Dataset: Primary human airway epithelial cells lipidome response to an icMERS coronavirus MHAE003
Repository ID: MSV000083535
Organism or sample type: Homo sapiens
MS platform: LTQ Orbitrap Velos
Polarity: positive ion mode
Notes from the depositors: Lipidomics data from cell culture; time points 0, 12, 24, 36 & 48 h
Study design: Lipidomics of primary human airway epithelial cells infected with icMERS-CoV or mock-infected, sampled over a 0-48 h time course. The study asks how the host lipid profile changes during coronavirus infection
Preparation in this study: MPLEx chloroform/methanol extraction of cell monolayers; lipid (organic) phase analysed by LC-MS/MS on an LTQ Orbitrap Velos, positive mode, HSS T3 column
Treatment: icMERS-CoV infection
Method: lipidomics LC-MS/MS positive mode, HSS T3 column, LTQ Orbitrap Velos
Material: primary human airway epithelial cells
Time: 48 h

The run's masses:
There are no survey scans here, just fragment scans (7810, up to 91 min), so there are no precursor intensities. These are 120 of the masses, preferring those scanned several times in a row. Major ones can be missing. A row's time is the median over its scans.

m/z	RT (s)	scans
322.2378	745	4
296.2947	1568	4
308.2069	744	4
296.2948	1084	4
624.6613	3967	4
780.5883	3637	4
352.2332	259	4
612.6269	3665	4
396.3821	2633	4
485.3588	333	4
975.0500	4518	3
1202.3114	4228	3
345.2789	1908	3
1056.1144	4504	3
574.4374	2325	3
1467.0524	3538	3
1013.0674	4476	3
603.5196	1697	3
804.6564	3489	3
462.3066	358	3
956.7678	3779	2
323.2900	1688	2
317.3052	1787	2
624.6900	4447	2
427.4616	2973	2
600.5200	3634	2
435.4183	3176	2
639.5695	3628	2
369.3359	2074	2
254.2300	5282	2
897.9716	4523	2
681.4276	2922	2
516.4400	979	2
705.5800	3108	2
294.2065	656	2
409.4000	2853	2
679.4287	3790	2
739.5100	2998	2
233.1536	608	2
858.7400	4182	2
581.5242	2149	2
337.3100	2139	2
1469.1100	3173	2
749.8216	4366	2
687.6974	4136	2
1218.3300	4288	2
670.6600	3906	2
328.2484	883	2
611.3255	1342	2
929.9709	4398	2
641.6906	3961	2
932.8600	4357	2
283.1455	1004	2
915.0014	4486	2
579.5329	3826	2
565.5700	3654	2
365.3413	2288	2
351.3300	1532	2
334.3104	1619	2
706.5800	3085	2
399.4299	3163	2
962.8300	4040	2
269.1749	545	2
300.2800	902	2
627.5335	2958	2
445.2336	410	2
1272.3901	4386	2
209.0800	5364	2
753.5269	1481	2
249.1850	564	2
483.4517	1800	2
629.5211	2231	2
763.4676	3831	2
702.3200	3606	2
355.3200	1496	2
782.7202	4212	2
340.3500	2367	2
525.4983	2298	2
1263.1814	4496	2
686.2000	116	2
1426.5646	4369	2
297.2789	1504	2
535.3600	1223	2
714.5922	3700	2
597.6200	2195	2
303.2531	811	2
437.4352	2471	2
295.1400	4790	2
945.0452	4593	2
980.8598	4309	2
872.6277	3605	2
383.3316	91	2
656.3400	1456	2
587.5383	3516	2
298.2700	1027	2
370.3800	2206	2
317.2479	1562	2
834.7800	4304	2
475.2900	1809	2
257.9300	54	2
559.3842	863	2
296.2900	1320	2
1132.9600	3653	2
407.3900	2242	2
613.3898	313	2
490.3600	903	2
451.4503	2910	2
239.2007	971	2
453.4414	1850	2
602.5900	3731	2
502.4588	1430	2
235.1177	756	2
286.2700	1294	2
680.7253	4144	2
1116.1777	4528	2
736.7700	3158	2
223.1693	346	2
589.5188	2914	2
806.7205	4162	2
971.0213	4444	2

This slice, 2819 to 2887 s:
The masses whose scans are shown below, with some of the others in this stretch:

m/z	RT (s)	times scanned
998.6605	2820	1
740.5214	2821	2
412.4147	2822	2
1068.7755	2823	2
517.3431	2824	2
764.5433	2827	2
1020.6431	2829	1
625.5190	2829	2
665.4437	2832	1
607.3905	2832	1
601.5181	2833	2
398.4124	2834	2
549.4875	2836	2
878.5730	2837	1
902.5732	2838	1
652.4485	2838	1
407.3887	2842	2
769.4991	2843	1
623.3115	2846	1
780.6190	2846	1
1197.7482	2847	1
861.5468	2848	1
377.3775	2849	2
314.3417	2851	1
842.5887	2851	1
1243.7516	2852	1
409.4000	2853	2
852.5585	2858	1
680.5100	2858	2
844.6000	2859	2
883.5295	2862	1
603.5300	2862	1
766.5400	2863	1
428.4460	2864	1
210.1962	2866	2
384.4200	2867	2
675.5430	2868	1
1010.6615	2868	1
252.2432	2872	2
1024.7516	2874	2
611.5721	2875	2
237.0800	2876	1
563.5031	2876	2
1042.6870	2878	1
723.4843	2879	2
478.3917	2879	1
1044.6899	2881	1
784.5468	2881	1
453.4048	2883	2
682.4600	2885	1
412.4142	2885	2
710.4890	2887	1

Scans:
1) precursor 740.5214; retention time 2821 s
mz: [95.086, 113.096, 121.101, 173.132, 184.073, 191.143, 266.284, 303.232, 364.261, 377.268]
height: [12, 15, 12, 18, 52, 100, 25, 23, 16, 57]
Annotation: Composition C41H75NO8P+; not identified further. Confidence 1.00.

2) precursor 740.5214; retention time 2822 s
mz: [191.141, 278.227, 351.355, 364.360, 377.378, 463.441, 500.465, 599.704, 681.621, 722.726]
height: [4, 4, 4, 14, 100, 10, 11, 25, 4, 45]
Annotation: A weak lead: PA 38:5, C41H71O8P, [M+NH4]+. Confidence 0.58.

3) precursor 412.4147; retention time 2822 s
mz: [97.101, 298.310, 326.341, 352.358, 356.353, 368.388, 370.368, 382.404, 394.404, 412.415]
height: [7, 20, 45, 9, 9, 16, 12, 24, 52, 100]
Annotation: Ion C26H54NO2+, likely [M+H]+ of C26H53NO2; structure open. Confidence 0.82.

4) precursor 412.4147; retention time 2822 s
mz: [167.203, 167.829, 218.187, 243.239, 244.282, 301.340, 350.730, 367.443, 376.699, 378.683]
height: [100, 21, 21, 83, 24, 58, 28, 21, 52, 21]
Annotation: Tentative composition C26H54NO2+. Some main peaks are unassigned, so the spectrum may be mixed.

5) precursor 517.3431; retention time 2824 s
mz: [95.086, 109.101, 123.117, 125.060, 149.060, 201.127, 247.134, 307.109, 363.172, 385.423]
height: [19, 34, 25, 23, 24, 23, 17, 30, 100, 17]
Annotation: Small ions: 123.117 C9H15+, 109.101 C8H13+, 95.086 C7H11+. Formula: undetermined. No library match.

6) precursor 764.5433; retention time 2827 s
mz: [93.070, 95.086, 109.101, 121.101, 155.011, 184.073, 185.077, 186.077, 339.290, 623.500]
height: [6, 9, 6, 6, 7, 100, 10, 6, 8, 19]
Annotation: Tentative composition C40H79NO10P+. This scan alone may not settle the call. Confidence 0.65.

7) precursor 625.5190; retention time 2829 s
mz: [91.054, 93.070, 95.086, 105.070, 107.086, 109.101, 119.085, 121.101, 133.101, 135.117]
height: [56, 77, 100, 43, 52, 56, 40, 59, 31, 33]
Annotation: Tentative composition C41H69O4+.

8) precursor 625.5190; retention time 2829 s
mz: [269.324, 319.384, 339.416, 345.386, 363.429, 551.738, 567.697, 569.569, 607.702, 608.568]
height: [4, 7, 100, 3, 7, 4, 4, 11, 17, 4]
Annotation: Composition C41H69O4+; not identified further. This scan alone may not settle the call. Some main peaks are unassigned, so the spectrum may be mixed.

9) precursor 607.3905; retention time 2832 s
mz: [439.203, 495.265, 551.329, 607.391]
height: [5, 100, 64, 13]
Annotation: Losses from the precursor: C4H8 to 551.329. Tentative composition C38H56O4P+. Confidence 0.70.
Candidates for C38H55O4P [M+H]+, with the chance of each:
- CC(C)(C)c1ccc(OP(=O)(Oc2ccc(C(C)(C)C)cc2C(C)(C)C)Oc2ccc(C(C)(C)C)cc2C(C)(C)C)cc1 (in silico) 0.14
- something else 0.86

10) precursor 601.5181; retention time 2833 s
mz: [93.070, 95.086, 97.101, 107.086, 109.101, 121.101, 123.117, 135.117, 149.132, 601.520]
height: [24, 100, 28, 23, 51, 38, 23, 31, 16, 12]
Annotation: Ion C39H69O4+, likely [M+H-H2O]+ of C39H70O5; structure open. Confidence 0.90.

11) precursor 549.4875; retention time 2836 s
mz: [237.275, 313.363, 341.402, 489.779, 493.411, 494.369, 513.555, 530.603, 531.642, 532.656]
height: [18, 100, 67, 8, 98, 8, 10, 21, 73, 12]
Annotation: Composition C35H65O4+; not identified further. This scan alone may not settle the call.

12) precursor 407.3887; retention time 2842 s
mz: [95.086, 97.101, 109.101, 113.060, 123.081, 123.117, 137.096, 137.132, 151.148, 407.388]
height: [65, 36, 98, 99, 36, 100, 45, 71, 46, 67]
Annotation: Composition C27H51O2+; not identified further. Confidence 0.94.

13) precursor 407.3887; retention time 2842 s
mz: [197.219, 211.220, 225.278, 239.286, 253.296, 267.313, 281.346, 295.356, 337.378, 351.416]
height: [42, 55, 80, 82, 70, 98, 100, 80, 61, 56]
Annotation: Composition C27H51O2+; not identified further. This scan alone may not settle the call. Some main peaks are unassigned, so the spectrum may be mixed.

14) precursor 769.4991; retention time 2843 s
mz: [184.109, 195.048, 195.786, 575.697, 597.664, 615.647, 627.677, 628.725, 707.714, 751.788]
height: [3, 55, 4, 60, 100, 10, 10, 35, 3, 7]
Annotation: Tentative composition C42H74O10P+. Some main peaks are unassigned, so the spectrum may be mixed.

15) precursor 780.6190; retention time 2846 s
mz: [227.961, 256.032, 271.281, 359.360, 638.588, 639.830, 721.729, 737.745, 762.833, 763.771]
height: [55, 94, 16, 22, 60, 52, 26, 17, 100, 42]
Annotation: Composition C42H86NO11+; not identified further. This scan alone may not settle the call. Some main peaks are unassigned, so the spectrum may be mixed.

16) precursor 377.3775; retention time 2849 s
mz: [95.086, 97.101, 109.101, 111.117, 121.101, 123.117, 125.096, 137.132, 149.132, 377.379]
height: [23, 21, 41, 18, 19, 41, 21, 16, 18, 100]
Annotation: Tentative composition C26H49O+. This scan alone may not settle the call. Confidence 0.76.

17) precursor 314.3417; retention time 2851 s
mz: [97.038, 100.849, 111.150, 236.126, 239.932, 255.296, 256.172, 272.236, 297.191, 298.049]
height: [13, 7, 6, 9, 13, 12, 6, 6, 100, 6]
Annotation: Tentative composition C20H44NO+. This scan alone may not settle the call. Some main peaks are unassigned, so the spectrum may be mixed.

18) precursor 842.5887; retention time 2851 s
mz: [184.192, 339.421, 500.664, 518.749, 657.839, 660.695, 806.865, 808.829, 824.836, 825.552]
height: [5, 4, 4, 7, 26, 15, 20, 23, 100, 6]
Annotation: Tentative composition C46H85NO10P+. This scan alone may not settle the call. Some main peaks are unassigned, so the spectrum may be mixed.

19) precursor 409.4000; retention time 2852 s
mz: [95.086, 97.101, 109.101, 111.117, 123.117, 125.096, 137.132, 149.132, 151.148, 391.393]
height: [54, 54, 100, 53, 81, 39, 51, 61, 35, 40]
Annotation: Ion C27H53O2+, likely [M+H]+ of C27H52O2; structure open. Confidence 0.93.

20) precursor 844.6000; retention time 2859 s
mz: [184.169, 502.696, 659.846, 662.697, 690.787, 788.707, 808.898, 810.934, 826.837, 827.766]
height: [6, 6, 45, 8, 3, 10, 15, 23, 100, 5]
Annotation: Tentative composition C46H87NO10P+. This scan alone may not settle the call. Some main peaks are unassigned, so the spectrum may be mixed.

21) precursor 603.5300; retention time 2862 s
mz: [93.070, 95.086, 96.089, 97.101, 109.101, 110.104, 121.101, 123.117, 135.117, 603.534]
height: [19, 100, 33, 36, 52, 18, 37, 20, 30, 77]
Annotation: Ion C39H71O4+, likely [M+H-H2O]+ of C39H72O5; structure open. Confidence 0.87.

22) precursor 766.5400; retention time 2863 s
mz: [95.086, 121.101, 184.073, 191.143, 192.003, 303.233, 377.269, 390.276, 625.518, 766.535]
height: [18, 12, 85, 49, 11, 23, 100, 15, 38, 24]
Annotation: Composition C43H77NO8P+; not identified further. Confidence 0.91.

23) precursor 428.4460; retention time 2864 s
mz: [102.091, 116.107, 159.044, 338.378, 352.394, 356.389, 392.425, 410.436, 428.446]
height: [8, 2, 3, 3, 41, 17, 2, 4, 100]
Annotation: Composition C27H58NO2+; not identified further. Confidence 0.97.

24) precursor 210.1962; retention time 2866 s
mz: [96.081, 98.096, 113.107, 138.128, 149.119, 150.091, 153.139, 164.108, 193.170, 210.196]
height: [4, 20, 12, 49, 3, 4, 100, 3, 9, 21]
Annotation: Ion C12H24N3+, likely [M+H]+ of C12H23N3; structure open. Confidence 0.85.

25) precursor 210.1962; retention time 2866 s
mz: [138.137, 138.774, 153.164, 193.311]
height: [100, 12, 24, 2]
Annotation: Composition C12H24N3+; not identified further. This scan alone may not settle the call. Some main peaks are unassigned, so the spectrum may be mixed.

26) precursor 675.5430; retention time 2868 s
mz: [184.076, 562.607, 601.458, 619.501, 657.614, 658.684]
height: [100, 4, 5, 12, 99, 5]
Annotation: Lipid SM 32:1;O2 (C37H75N2O6P, [M+H]+); chains and positions are not fixed. Confidence 0.93.

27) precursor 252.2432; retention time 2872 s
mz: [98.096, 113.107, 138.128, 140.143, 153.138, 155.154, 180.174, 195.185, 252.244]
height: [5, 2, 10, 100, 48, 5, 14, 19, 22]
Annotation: Ion C15H30N3+, likely [M+H]+ of C15H29N3; structure open. Confidence 0.98.

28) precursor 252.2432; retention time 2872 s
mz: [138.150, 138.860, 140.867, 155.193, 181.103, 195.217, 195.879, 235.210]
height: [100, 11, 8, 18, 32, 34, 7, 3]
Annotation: Composition C15H30N3+; not identified further. This scan alone may not settle the call. Some main peaks are unassigned, so the spectrum may be mixed.

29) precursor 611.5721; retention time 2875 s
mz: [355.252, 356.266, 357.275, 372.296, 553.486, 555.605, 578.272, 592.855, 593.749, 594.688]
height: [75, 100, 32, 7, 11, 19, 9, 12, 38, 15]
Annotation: Likely siloxane background ion. This scan alone may not settle the call. Confidence 0.93.

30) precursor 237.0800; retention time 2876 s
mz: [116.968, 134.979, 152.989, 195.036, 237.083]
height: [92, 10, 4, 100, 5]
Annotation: Likely inorganic or metal-containing ion. Confidence 0.93.

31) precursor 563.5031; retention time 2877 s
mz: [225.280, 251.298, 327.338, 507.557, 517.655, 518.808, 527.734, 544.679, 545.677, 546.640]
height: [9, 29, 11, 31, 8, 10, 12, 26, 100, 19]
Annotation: Composition C36H67O4+; not identified further. This scan alone may not settle the call.

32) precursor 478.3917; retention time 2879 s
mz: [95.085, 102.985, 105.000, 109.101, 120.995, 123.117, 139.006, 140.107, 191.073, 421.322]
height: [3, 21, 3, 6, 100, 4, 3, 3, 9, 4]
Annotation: Small ions: 109.101 C8H13+. Formula candidates: C26H56NO4S+ 0.20. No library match.

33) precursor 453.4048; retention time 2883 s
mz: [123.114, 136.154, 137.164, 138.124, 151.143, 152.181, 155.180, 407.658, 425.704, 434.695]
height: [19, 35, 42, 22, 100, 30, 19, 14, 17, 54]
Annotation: Composition C27H53N2O3+; not identified further. This scan alone may not settle the call. Some main peaks are unassigned, so the spectrum may be mixed.

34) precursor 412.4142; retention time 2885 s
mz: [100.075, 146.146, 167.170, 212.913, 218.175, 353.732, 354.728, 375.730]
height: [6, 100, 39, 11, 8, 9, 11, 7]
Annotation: Tentative composition C26H54NO2+. Some main peaks are unassigned, so the spectrum may be mixed.

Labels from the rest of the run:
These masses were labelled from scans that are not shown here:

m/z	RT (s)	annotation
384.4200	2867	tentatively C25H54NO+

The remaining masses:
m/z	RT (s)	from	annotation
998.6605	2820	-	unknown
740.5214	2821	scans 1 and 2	tentatively PA 38:5, C41H71O8P [M+NH4]+
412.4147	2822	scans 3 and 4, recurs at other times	probably C26H53NO2 [M+H]+ (perhaps background, or a peak's tail)
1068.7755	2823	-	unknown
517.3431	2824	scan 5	unknown
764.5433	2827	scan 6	tentatively C40H79NO10P+
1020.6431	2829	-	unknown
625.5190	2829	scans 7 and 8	tentatively C41H69O4+
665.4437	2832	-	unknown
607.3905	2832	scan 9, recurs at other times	tentatively C38H56O4P+ (perhaps background, or a peak's tail)
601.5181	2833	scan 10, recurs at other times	probably C39H70O5 [M+H-H2O]+ (perhaps background, or a peak's tail)
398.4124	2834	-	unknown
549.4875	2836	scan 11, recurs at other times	probably C35H65O4+ (perhaps background, or a peak's tail)
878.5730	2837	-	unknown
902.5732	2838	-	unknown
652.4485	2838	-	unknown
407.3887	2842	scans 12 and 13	C27H51O2+
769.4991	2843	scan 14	tentatively C42H74O10P+ (the spectrum may be mixed)
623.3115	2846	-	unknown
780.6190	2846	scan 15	probably C42H86NO11+ (the spectrum may be mixed)
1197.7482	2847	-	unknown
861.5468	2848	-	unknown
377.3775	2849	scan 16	tentatively C26H49O+
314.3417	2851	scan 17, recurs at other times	tentatively C20H44NO+ (the spectrum may be mixed) (perhaps background, or a peak's tail)
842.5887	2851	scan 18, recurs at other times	tentatively C46H85NO10P+ (the spectrum may be mixed) (perhaps background, or a peak's tail)
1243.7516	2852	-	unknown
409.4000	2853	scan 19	probably C27H52O2 [M+H]+
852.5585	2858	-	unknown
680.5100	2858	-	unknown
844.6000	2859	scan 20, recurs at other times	tentatively C46H87NO10P+ (the spectrum may be mixed) (perhaps background, or a peak's tail)
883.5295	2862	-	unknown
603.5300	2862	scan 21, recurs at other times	probably C39H72O5 [M+H-H2O]+ (perhaps background, or a peak's tail)
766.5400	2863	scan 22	C43H77NO8P+
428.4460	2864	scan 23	C27H58NO2+
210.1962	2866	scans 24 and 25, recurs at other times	probably C12H23N3 [M+H]+ (perhaps background, or a peak's tail)
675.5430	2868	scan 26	SM 32:1;O2, C37H75N2O6P [M+H]+
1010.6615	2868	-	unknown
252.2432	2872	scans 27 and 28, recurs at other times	probably C15H29N3 [M+H]+ (perhaps background, or a peak's tail)
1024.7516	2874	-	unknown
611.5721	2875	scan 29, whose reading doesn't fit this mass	unknown
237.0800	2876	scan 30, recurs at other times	probably an inorganic or metal-containing ion (perhaps background, or a peak's tail)
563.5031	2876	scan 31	probably C36H67O4+
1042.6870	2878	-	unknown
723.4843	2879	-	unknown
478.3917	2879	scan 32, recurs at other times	unknown (perhaps background, or a peak's tail)
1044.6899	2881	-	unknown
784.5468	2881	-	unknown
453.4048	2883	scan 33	probably C27H53N2O3+ (the spectrum may be mixed)
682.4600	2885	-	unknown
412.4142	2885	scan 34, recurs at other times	tentatively C26H54NO2+ (the spectrum may be mixed) (perhaps background, or a peak's tail)
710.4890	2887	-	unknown